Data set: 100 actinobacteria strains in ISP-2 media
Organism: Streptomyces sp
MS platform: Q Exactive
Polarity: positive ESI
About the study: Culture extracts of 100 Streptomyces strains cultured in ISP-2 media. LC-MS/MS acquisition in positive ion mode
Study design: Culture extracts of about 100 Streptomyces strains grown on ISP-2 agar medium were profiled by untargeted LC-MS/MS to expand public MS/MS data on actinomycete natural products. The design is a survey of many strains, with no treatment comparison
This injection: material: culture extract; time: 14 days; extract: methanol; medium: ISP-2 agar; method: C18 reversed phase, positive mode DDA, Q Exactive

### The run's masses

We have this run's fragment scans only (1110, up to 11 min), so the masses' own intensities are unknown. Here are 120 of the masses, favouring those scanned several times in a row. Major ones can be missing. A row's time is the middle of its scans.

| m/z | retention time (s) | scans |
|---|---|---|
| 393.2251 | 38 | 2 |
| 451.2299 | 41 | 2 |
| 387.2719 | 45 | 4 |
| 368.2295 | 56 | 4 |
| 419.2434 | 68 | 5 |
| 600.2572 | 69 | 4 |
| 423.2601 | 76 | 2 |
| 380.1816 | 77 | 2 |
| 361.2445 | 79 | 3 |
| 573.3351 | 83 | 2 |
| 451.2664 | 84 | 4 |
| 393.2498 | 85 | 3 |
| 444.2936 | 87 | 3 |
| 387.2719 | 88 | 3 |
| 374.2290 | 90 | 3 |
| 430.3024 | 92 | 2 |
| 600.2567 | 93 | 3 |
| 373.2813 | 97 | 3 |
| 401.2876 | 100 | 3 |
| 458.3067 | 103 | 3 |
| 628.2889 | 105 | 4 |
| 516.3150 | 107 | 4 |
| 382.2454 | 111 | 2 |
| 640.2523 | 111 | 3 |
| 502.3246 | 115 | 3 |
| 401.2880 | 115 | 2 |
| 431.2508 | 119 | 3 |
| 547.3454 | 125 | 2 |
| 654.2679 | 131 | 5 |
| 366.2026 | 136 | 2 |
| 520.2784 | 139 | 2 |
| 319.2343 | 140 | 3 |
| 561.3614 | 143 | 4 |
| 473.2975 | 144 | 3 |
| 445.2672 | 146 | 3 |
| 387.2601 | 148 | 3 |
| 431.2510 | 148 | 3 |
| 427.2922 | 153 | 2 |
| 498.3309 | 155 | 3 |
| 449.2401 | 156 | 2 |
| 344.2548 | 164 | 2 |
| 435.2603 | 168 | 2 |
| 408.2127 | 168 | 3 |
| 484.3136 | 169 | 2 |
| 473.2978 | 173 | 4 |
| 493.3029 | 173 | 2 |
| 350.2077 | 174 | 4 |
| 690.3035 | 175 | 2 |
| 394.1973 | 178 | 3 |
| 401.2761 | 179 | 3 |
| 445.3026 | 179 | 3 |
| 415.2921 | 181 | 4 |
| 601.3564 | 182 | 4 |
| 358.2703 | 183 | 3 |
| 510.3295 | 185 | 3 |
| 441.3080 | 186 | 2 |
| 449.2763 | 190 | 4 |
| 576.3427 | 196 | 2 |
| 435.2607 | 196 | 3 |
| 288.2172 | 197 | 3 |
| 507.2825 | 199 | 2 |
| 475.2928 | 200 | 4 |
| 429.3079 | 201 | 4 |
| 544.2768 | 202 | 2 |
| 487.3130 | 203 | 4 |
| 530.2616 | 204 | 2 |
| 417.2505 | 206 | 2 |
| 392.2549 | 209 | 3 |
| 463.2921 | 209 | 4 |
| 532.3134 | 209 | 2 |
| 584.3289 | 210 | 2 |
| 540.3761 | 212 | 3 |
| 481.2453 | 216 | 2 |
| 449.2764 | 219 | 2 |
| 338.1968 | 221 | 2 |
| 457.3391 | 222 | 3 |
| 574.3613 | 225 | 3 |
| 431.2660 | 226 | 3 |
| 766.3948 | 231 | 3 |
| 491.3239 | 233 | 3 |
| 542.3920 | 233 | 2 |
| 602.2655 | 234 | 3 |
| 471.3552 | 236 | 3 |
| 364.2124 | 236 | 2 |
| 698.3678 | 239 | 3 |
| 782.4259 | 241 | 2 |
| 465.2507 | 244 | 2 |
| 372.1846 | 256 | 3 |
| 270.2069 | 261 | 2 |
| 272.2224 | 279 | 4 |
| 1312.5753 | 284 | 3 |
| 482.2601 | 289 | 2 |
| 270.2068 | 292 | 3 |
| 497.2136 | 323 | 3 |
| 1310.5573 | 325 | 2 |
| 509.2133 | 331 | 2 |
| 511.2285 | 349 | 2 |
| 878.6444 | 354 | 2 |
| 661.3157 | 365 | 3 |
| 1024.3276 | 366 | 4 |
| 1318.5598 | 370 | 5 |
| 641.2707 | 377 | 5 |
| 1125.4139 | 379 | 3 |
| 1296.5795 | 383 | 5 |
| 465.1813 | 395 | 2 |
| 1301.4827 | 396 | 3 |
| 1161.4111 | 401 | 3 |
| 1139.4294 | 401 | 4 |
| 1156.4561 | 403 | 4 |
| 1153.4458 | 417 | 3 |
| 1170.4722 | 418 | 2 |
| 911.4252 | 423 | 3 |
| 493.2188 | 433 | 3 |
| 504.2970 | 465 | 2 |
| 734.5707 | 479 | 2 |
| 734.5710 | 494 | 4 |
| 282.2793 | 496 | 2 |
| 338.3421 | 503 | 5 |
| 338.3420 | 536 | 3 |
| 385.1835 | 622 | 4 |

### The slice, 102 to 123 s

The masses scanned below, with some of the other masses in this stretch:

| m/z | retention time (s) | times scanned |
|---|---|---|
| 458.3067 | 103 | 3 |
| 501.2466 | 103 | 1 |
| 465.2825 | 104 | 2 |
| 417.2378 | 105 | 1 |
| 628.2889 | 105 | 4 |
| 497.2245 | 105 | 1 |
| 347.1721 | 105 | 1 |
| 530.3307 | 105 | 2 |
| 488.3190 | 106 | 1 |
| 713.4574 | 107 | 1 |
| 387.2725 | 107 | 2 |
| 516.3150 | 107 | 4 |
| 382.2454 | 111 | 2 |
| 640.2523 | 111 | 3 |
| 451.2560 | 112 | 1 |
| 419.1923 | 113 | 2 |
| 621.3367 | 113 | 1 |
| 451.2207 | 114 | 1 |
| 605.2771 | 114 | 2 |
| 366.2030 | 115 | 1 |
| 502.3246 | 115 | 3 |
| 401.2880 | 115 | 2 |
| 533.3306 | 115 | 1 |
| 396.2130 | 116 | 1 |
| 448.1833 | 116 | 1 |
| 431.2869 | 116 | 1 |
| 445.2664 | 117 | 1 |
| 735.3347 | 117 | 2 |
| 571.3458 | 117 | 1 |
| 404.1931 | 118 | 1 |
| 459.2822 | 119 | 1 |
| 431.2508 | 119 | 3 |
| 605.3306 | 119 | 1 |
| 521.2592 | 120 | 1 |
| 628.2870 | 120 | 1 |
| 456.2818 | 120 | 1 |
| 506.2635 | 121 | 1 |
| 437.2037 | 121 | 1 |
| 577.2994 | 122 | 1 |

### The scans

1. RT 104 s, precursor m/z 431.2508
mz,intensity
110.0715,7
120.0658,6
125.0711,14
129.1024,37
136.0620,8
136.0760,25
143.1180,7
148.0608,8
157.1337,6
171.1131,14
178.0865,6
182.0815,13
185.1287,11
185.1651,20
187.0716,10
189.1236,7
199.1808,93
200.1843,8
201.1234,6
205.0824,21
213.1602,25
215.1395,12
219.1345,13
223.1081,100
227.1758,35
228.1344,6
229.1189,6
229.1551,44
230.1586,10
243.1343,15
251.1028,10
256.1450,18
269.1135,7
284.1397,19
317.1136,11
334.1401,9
C19H35N4O7+; most likely C19H34N4O7 as [M+H]+. No structure assigned.
Fragment ions:
- 110.0715 = C5H8N3+
- 120.0658 = C4H10NO3+
- 125.0711 = C6H9N2O+
- 129.1024 = C6H13N2O+
- 136.0760 = C8H10NO+
- 143.1180 = C7H15N2O+
- 148.0608 = C5H10NO4+
- 157.1337 = C8H17N2O+
- 171.1131 = C8H15N2O2+
- 178.0865 = C10H12NO2+
- 182.0815 = C9H12NO3+
- 185.1287 = C9H17N2O2+
- 185.1651 = C10H21N2O+
- 187.0716 = C7H11N2O4+
- 189.1236 = C8H17N2O3+
- 199.1808 = C11H23N2O+
- 201.1234 = C9H17N2O3+
- 205.0824 = C7H13N2O5+
- 213.1602 = C11H21N2O2+
- 215.1395 = C10H19N2O3+
- 219.1345 = C9H19N2O4+
- 223.1081 = C11H15N2O3+
- 227.1758 = C12H23N2O2+
- 228.1344 = C10H18N3O3+
- 229.1189 = C10H17N2O4+
- 229.1551 = C11H21N2O3+
- 243.1343 = C11H19N2O4+ (loss of C8H16N2O3)
- 269.1135 = C12H17N2O5+ (loss of C7H18N2O2)
- 284.1397 = C16H18N3O2+

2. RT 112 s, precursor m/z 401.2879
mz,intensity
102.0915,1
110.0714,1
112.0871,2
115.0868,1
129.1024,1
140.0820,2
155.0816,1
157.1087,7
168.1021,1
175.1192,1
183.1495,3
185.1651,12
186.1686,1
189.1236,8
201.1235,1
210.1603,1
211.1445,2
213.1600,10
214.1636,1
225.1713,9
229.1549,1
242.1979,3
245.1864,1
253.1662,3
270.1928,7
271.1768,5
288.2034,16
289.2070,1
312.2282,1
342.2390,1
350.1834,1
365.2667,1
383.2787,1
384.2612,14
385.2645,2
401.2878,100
Ion formula C18H37N6O4+; adduct and structure open.
Fragment ions:
- 102.0915 = C5H12NO+
- 112.0871 = C5H10N3+
- 115.0868 = C5H11N2O+
- 129.1024 = C6H13N2O+
- 140.0820 = C6H10N3O+
- 157.1087 = C6H13N4O+
- 168.1021 = C9H14NO2+
- 175.1192 = C6H15N4O2+
- 183.1495 = C10H19N2O+
- 185.1651 = C10H21N2O+
- 189.1236 = C8H17N2O3+
- 201.1235 = C9H17N2O3+
- 210.1603 = C11H20N3O+ (loss of C7H17N3O3)
- 211.1445 = C11H19N2O2+ (loss of C7H18N4O2)
- 213.1600 = C11H21N2O2+ (loss of C7H16N4O2)
- 225.1713 = C11H21N4O+ (loss of C7H16N2O3)
- 229.1549 = C11H21N2O3+ (loss of C7H16N4O)
- 242.1979 = C11H24N5O+ (loss of C7H13NO3)
- 245.1864 = C12H25N2O3+ (loss of C6H12N4O)
- 253.1662 = C12H21N4O2+ (loss of C6H16N2O2)
- 270.1928 = C12H24N5O2+ (loss of C6H13NO2)
- 271.1768 = C12H23N4O3+ (loss of C6H14N2O)
- 288.2034 = C12H26N5O3+ (loss of C6H11NO)
- 342.2390 = C17H32N3O4+ (loss of CH5N3)
- 365.2667 = C18H33N6O2+ (loss of 2 H2O)
- 384.2612 = C18H34N5O4+ (loss of NH3)
- 401.2878 = precursor

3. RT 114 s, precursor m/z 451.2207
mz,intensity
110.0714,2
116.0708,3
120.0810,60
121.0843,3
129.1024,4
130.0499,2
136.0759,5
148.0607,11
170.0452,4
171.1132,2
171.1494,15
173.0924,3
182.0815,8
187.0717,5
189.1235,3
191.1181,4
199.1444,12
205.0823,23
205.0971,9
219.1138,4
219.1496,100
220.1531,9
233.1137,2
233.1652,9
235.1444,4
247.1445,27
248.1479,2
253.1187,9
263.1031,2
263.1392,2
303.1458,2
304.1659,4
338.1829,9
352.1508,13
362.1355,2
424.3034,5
C21H31N4O7+; most likely C21H30N4O7 as [M+H]+. No structure assigned. Likely class: Polypeptides.
Structure candidates for C21H30N4O7 [M+H]+, most likely first:
- CC(C)C(NC(=O)C(N)Cc1ccccc1)C(=O)NCC(=O)NC(CCC(=O)O)C(=O)O (in silico) (0.16)
- not listed (0.84)
Fragment ions:
- 120.0810 = C8H10N+
- 136.0759 = C8H10NO+
- 148.0607 = C5H10NO4+
- 171.1494 = C9H19N2O+
- 182.0815 = C9H12NO3+
- 187.0717 = C7H11N2O4+
- 199.1444 = C10H19N2O2+
- 205.0823 = C7H13N2O5+
- 205.0971 = C11H13N2O2+
- 219.1138 = C12H15N2O2+
- 219.1496 = C13H19N2O+
- 233.1652 = C14H21N2O+
- 235.1444 = C13H19N2O2+
- 247.1445 = C14H19N2O2+
- 253.1187 = C12H17N2O4+ (loss of C9H14N2O3)
- 304.1659 = C16H22N3O3+ (loss of C5H9NO4)
- 352.1508 = C16H22N3O6+ (loss of C5H9NO)

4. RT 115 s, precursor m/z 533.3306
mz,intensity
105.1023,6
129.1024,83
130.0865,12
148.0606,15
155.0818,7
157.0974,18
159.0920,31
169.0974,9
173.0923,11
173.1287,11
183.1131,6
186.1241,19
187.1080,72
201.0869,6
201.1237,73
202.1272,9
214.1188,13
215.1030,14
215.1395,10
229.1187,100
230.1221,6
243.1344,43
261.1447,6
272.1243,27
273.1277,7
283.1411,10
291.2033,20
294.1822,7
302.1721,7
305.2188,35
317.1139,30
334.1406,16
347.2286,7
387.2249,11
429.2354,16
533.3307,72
Ion formula probably C23H45N6O8+.
Fragment ions:
- 105.1023 = C4H13N2O+
- 129.1024 = C6H13N2O+
- 130.0865 = C6H12NO2+
- 148.0606 = C5H10NO4+
- 155.0818 = C7H11N2O2+
- 157.0974 = C7H13N2O2+
- 159.0920 = C10H11N2+
- 169.0974 = C8H13N2O2+
- 173.0923 = C7H13N2O3+
- 173.1287 = C8H17N2O2+
- 183.1131 = C9H15N2O2+
- 186.1241 = C8H16N3O2+
- 187.1080 = C8H15N2O3+
- 201.0869 = C8H13N2O4+
- 201.1237 = C9H17N2O3+
- 214.1188 = C9H16N3O3+
- 215.1030 = C9H15N2O4+
- 215.1395 = C10H19N2O3+
- 229.1187 = C10H17N2O4+
- 243.1344 = C11H19N2O4+
- 261.1447 = C11H21N2O5+
- 272.1243 = C11H18N3O5+
- 283.1411 = C12H19N4O4+
- 291.2033 = C12H27N4O4+
- 294.1822 = C15H24N3O3+
- 302.1721 = C13H24N3O5+
- 305.2188 = C13H29N4O4+
- 347.2286 = C15H31N4O5+ (loss of C8H14N2O3)
- 387.2249 = C17H31N4O6+ (loss of C6H14N2O2)
- 429.2354 = C19H33N4O7+ (loss of C4H12N2O)
- 533.3307 = precursor

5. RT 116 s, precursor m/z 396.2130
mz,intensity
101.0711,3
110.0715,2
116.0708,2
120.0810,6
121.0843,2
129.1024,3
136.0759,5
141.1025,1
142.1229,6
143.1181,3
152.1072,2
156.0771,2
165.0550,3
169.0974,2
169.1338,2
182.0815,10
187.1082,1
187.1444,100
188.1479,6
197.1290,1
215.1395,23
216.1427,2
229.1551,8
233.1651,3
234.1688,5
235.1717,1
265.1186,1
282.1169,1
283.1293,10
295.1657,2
C19H30N3O6+; most likely C19H29N3O6 as [M+H]+. No structure assigned. Likely class: Polypeptides.
Structure candidates for C19H29N3O6 [M+H]+, most likely first:
- Thr-Ile-Tyr, CCC(C)C(NC(=O)C(N)C(C)O)C(=O)NC(Cc1ccc(O)cc1)C(=O)O (0.08)
- Thr-Leu-Tyr, CC(C)CC(NC(=O)C(N)C(C)O)C(=O)NC(Cc1ccc(O)cc1)C(=O)O (0.07)
- not listed (0.85)
Fragment ions:
- 120.0810 = C8H10N+
- 136.0759 = C8H10NO+
- 142.1229 = C8H16NO+
- 182.0815 = C9H12NO3+
- 187.1444 = C9H19N2O2+
- 215.1395 = C10H19N2O3+ (loss of C9H11NO3)
- 229.1551 = C11H21N2O3+ (loss of C8H9NO3)
- 283.1293 = C13H19N2O5+ (loss of C6H11NO)

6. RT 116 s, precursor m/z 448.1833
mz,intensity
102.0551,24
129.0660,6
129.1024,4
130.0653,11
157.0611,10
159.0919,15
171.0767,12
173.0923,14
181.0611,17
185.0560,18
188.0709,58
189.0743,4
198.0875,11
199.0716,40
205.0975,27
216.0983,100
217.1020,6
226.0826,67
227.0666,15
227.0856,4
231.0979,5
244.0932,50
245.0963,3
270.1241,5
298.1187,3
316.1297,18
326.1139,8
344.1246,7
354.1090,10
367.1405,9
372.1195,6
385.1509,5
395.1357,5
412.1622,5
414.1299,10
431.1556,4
C20H26N5O7+; most likely C20H25N5O7 as [M+H]+. No structure assigned.
Structure candidates for C20H25N5O7 [M+H]+, most likely first:
- NC(=O)CC(N)C(=O)NC(CCC(=O)O)C(=O)NC(Cc1c[nH]c2ccccc12)C(=O)O (0.50)
- not listed (0.50)
Fragment ions:
- 102.0551 = C4H8NO2+
- 129.0660 = C5H9N2O2+
- 130.0653 = C9H8N+
- 157.0611 = C6H9N2O3+
- 159.0919 = C10H11N2+
- 171.0767 = C7H11N2O3+
- 173.0923 = C7H13N2O3+
- 181.0611 = C8H9N2O3+
- 185.0560 = C7H9N2O4+
- 188.0709 = C11H10NO2+
- 198.0875 = C8H12N3O3+
- 199.0716 = C8H11N2O4+
- 205.0975 = C11H13N2O2+
- 216.0983 = C8H14N3O4+
- 226.0826 = C9H12N3O4+
- 227.0666 = C9H11N2O5+
- 231.0979 = C9H15N2O5+
- 244.0932 = C9H14N3O5+
- 270.1241 = C15H16N3O2+ (loss of C5H10N2O5)
- 316.1297 = C16H18N3O4+ (loss of C4H8N2O3)
- 326.1139 = C17H16N3O4+ (loss of C3H10N2O3)
- 344.1246 = C17H18N3O5+ (loss of C3H8N2O2)
- 354.1090 = C18H16N3O5+
- 367.1405 = C19H19N4O4+
- 372.1195 = C18H18N3O6+ (loss of C2H8N2O)
- 385.1509 = C19H21N4O5+ (loss of CH5NO2)
- 395.1357 = C20H19N4O5+ (loss of 2 H2O + NH3)
- 412.1622 = C20H22N5O5+ (loss of 2 H2O)
- 431.1556 = C20H23N4O7+ (loss of NH3)

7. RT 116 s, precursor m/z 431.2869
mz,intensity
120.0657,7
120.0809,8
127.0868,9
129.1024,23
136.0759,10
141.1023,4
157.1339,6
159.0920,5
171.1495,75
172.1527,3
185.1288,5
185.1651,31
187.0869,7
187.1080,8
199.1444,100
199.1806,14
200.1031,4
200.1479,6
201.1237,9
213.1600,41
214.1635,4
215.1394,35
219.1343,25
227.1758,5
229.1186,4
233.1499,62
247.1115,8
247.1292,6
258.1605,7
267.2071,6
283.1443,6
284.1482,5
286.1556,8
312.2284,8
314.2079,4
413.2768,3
C20H39N4O6+; most likely C20H38N4O6 as [M+H]+. No structure assigned.
Fragment ions:
- 120.0657 = C4H10NO3+
- 120.0809 = C8H10N+
- 127.0868 = C6H11N2O+
- 129.1024 = C6H13N2O+
- 136.0759 = C8H10NO+
- 141.1023 = C7H13N2O+
- 157.1339 = C8H17N2O+
- 159.0920 = C10H11N2+
- 171.1495 = C9H19N2O+
- 185.1288 = C9H17N2O2+
- 185.1651 = C10H21N2O+
- 187.0869 = C11H11N2O+
- 187.1080 = C8H15N2O3+
- 199.1444 = C10H19N2O2+
- 199.1806 = C11H23N2O+
- 201.1237 = C9H17N2O3+
- 213.1600 = C11H21N2O2+
- 215.1394 = C10H19N2O3+
- 219.1343 = C9H19N2O4+
- 227.1758 = C12H23N2O2+
- 233.1499 = C10H21N2O4+ (loss of C10H18N2O2)
- 247.1292 = C10H19N2O5+ (loss of C10H20N2O)
- 267.2071 = C15H27N2O2+ (loss of C5H12N2O4)
- 312.2284 = C16H30N3O3+ (loss of C4H9NO3)
- 314.2079 = C15H28N3O4+ (loss of C5H11NO2)

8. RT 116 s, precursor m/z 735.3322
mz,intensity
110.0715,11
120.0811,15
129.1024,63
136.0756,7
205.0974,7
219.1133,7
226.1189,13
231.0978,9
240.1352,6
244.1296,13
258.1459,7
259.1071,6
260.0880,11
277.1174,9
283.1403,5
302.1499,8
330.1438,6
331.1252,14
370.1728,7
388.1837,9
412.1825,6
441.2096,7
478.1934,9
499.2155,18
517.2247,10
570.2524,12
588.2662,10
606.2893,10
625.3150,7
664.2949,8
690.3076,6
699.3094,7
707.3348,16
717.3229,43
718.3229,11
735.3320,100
Precursor loses H2O to 717.3229, 2 H2O to 699.3094, C5H7NO3 to 606.2893. Small ions: 136.0756 C8H10NO+, 129.1024 C6H13N2O+, 120.0811 C8H10N+, 110.0715 C5H8N3+. Possible markers: 120.0811 (phenylalanine immonium), 110.0715 (histidine immonium). Formula: undetermined. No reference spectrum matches.

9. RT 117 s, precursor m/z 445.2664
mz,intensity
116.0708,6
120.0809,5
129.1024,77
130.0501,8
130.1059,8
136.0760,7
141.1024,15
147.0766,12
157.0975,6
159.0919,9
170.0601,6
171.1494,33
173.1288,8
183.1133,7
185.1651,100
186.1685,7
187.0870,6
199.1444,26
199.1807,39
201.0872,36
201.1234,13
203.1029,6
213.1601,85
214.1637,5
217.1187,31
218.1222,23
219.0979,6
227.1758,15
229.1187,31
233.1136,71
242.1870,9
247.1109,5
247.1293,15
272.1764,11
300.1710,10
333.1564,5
C20H37N4O7+; most likely C20H36N4O7 as [M+H]+. No structure assigned.
Fragment ions:
- 116.0708 = C5H10NO2+
- 120.0809 = C8H10N+
- 129.1024 = C6H13N2O+
- 130.0501 = C5H8NO3+
- 136.0760 = C8H10NO+
- 141.1024 = C7H13N2O+
- 147.0766 = C5H11N2O3+
- 157.0975 = C7H13N2O2+
- 159.0919 = C10H11N2+
- 170.0601 = C11H8NO+
- 171.1494 = C9H19N2O+
- 173.1288 = C8H17N2O2+
- 183.1133 = C9H15N2O2+
- 185.1651 = C10H21N2O+
- 187.0870 = C11H11N2O+
- 199.1444 = C10H19N2O2+
- 199.1807 = C11H23N2O+
- 201.0872 = C8H13N2O4+
- 201.1234 = C9H17N2O3+
- 203.1029 = C8H15N2O4+
- 213.1601 = C11H21N2O2+
- 217.1187 = C9H17N2O4+
- 219.0979 = C8H15N2O5+
- 227.1758 = C12H23N2O2+
- 229.1187 = C10H17N2O4+
- 233.1136 = C9H17N2O5+
- 242.1870 = C12H24N3O2+
- 247.1293 = C10H19N2O5+ (loss of C10H18N2O2)
- 272.1764 = C18H24O2+•
- 300.1710 = C17H22N3O2+

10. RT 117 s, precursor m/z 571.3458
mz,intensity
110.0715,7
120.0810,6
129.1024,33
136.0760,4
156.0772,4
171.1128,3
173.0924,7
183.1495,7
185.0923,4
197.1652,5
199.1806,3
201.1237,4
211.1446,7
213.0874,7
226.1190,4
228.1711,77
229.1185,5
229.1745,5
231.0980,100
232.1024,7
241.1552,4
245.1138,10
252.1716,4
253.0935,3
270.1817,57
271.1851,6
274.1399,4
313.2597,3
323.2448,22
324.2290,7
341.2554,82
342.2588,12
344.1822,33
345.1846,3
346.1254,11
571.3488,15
Ion formula probably C26H47N6O8+.
Fragment ions:
- 110.0715 = C5H8N3+
- 120.0810 = C8H10N+
- 129.1024 = C6H13N2O+
- 136.0760 = C8H10NO+
- 173.0924 = C7H13N2O3+
- 183.1495 = C10H19N2O+
- 185.0923 = C8H13N2O3+
- 197.1652 = C11H21N2O+
- 211.1446 = C11H19N2O2+
- 213.0874 = C9H13N2O4+
- 226.1190 = C10H16N3O3+
- 228.1711 = C11H22N3O2+
- 229.1185 = C10H17N2O4+
- 231.0980 = C9H15N2O5+
- 241.1552 = C12H21N2O3+
- 245.1138 = C10H17N2O5+
- 270.1817 = C13H24N3O3+
- 323.2448 = C17H31N4O2+
- 324.2290 = C17H30N3O3+
- 341.2554 = C17H33N4O3+
- 344.1822 = C15H26N3O6+
- 346.1254 = C13H20N3O8+
- 571.3488 = precursor

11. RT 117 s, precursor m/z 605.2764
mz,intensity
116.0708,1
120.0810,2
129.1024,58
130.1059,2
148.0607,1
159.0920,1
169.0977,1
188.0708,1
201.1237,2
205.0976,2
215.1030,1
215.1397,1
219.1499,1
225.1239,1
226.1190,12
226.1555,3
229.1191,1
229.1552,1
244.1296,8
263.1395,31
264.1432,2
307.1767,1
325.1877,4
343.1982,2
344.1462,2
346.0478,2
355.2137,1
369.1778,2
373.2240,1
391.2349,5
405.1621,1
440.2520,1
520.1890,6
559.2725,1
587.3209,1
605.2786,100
Small ions: 129.1024 C6H13N2O+. Candidate ion formulas, none certain: C36H37N4O5+, score 0.39; C24H41N6O12+, score 0.16. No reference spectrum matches.

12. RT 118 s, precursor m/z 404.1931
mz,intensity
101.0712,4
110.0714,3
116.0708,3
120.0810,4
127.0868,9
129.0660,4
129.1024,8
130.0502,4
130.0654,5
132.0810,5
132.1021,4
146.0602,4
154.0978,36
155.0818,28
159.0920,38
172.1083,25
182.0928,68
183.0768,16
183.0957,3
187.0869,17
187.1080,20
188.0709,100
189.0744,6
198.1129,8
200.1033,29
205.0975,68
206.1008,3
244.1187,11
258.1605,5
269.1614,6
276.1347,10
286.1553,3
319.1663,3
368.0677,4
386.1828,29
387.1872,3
Tentatively CC(NC(=O)C(N)CCC(N)=O)C(=O)NC(Cc1c[nH]c2ccccc12)C(=O)O or a related isomer (C19H25N5O5, [M+H]+). Likely class: Polypeptides.
Fragment ions:
- 120.0810 = C8H10N+
- 127.0868 = C6H11N2O+
- 129.1024 = C6H13N2O+
- 130.0502 = C5H8NO3+
- 130.0654 = C9H8N+
- 132.0810 = C9H10N+
- 132.1021 = C6H14NO2+
- 154.0978 = C7H12N3O+
- 155.0818 = C7H11N2O2+
- 159.0920 = C10H11N2+
- 172.1083 = C7H14N3O2+
- 182.0928 = C8H12N3O2+
- 183.0768 = C8H11N2O3+
- 187.0869 = C11H11N2O+
- 187.1080 = C8H15N2O3+
- 188.0709 = C11H10NO2+
- 198.1129 = C10H16NO3+
- 200.1033 = C8H14N3O3+
- 205.0975 = C11H13N2O2+ (loss of C8H13N3O3)
- 258.1605 = C15H20N3O+ (loss of C4H6N2O4)
- 269.1614 = C12H21N4O3+ (loss of C7H5NO2)
- 276.1347 = C14H18N3O3+ (loss of C5H8N2O2)
- 386.1828 = C19H24N5O4+ (loss of H2O)

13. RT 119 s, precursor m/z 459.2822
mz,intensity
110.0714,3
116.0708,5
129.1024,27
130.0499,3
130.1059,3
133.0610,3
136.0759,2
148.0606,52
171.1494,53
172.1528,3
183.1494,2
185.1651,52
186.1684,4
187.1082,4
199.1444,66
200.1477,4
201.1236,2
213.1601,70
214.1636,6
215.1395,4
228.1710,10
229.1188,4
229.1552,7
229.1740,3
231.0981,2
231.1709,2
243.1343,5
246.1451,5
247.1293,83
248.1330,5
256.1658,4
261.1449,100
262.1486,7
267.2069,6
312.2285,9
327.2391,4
C21H39N4O7+; most likely C21H38N4O7 as [M+H]+. No structure assigned.
Fragment ions:
- 116.0708 = C5H10NO2+
- 129.1024 = C6H13N2O+
- 148.0606 = C5H10NO4+
- 171.1494 = C9H19N2O+
- 185.1651 = C10H21N2O+
- 199.1444 = C10H19N2O2+
- 213.1601 = C11H21N2O2+
- 228.1710 = C11H22N3O2+
- 229.1552 = C11H21N2O3+
- 243.1343 = C11H19N2O4+
- 246.1451 = C10H20N3O4+
- 247.1293 = C10H19N2O5+
- 261.1449 = C11H21N2O5+ (loss of C10H18N2O2)
- 267.2069 = C15H27N2O2+ (loss of C6H12N2O5)
- 312.2285 = C16H30N3O3+ (loss of C5H9NO4)
- 327.2391 = C16H31N4O3+ (loss of C5H8O4)

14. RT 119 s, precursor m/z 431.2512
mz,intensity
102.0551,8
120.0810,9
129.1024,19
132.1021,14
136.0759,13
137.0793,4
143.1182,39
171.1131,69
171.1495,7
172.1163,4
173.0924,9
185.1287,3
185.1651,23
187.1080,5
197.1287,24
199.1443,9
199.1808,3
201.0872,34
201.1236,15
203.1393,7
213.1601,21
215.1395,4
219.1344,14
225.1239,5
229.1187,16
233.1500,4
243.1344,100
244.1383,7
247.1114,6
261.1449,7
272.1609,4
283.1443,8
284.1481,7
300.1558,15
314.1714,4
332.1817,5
C19H35N4O7+; most likely C19H34N4O7 as [M+H]+. No structure assigned.
Fragment ions:
- 102.0551 = C4H8NO2+
- 120.0810 = C8H10N+
- 129.1024 = C6H13N2O+
- 132.1021 = C6H14NO2+
- 136.0759 = C8H10NO+
- 143.1182 = C7H15N2O+
- 171.1131 = C8H15N2O2+
- 171.1495 = C9H19N2O+
- 173.0924 = C7H13N2O3+
- 185.1651 = C10H21N2O+
- 187.1080 = C8H15N2O3+
- 197.1287 = C10H17N2O2+
- 199.1443 = C10H19N2O2+
- 201.0872 = C8H13N2O4+
- 201.1236 = C9H17N2O3+
- 203.1393 = C9H19N2O3+
- 213.1601 = C11H21N2O2+
- 215.1395 = C10H19N2O3+
- 219.1344 = C9H19N2O4+
- 225.1239 = C11H17N2O3+
- 229.1187 = C10H17N2O4+
- 233.1500 = C10H21N2O4+ (loss of C9H14N2O3)
- 243.1344 = C11H19N2O4+ (loss of C8H16N2O3)
- 261.1449 = C11H21N2O5+ (loss of C8H14N2O2)
- 283.1443 = C17H19N2O2+
- 300.1558 = C13H22N3O5+ (loss of C6H13NO2)
- 314.1714 = C14H24N3O5+ (loss of C5H11NO2)
- 332.1817 = C14H26N3O6+ (loss of C5H9NO)

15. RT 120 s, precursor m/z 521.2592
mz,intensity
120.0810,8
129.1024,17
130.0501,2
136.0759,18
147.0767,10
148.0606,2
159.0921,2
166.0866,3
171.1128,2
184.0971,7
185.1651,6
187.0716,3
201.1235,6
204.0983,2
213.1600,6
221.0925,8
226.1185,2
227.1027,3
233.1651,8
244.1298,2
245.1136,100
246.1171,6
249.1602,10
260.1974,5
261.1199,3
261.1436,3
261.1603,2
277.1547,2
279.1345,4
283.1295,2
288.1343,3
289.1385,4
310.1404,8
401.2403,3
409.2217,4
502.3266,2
Small ions: 147.0767 C5H11N2O3+, 136.0759 C8H10NO+, 129.1024 C6H13N2O+, 120.0810 C8H10N+. Possible markers: 136.0759 (tyrosine immonium). Formula: undetermined. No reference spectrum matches.

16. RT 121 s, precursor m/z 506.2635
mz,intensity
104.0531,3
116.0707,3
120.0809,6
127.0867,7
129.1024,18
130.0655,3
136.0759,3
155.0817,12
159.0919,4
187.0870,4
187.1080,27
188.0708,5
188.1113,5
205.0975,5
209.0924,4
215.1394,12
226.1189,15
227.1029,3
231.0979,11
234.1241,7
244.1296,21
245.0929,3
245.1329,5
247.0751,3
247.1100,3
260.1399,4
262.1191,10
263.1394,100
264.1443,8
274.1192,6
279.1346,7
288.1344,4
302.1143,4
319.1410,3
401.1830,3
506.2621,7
Small ions: 155.0817 C7H11N2O2+, 129.1024 C6H13N2O+, 127.0867 C6H11N2O+, 120.0809 C8H10N+. Formula: undetermined. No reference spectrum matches.

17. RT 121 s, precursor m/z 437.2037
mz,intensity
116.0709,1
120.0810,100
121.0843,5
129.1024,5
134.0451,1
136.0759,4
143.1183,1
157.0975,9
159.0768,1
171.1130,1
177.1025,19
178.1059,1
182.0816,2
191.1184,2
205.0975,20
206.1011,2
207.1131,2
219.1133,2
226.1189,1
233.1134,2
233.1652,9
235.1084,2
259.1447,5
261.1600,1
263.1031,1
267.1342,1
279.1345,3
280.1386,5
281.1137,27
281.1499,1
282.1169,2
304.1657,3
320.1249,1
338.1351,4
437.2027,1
C20H29N4O7+; most likely C20H28N4O7 as [M+H]+. No structure assigned. Likely class: Polypeptides.
Structure candidates for C20H28N4O7 [M+H]+, most likely first:
- CC(C)C(N)C(=O)NCC(=O)NC(Cc1ccccc1)C(=O)NC(CC(=O)O)C(=O)O (in silico) (0.21)
- not listed (0.79)
Fragment ions:
- 120.0810 = C8H10N+
- 129.1024 = C6H13N2O+
- 157.0975 = C7H13N2O2+
- 177.1025 = C10H13N2O+
- 205.0975 = C11H13N2O2+
- 233.1652 = C14H21N2O+
- 259.1447 = C15H19N2O2+ (loss of C5H10N2O5)
- 280.1386 = C11H22NO7+ (loss of C9H7N3)
- 281.1137 = C13H17N2O5+ (loss of C7H12N2O2)
- 338.1351 = C15H20N3O6+ (loss of C5H9NO)
- 437.2027 = precursor

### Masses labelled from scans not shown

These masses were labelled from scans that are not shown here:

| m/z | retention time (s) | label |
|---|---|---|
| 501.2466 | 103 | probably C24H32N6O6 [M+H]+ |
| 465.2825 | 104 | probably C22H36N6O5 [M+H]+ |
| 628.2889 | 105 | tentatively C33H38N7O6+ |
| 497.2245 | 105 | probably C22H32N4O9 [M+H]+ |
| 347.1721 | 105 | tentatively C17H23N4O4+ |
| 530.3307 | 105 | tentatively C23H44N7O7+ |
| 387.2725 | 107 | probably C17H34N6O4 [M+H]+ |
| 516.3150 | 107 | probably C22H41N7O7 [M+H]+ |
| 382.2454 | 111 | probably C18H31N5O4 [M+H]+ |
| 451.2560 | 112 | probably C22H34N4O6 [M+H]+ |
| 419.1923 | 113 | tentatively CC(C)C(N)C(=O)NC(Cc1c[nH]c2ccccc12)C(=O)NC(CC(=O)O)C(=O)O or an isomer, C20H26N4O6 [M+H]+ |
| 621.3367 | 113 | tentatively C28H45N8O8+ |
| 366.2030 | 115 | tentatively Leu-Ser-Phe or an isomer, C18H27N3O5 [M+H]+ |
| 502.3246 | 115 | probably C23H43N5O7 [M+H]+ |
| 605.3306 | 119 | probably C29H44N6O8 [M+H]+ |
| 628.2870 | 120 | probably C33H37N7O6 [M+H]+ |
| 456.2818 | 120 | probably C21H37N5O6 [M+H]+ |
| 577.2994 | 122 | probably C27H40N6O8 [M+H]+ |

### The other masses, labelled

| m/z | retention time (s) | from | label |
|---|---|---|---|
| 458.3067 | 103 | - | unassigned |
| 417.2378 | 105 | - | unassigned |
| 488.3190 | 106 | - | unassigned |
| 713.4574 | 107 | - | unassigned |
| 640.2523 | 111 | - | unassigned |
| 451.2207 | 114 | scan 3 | probably C21H30N4O7 [M+H]+ |
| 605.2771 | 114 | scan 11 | unassigned |
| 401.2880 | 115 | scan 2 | C18H37N6O4+ |
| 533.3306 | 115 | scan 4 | tentatively C23H45N6O8+ |
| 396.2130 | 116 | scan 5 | probably C19H29N3O6 [M+H]+ |
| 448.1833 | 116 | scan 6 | probably C20H25N5O7 [M+H]+ |
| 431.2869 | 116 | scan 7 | probably C20H38N4O6 [M+H]+ |
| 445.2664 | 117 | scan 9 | probably C20H36N4O7 [M+H]+ |
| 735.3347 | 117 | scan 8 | unassigned |
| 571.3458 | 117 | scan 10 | tentatively C26H47N6O8+ |
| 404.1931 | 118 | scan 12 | tentatively CC(NC(=O)C(N)CCC(N)=O)C(=O)NC(Cc1c[nH]c2ccccc12)C(=O)O or an isomer, C19H25N5O5 [M+H]+ |
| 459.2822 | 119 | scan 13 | probably C21H38N4O7 [M+H]+ |
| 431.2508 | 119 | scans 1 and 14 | probably C19H34N4O7 [M+H]+ |
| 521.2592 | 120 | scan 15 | unassigned |
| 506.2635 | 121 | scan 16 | unassigned |
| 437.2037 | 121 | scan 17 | probably C20H28N4O7 [M+H]+ |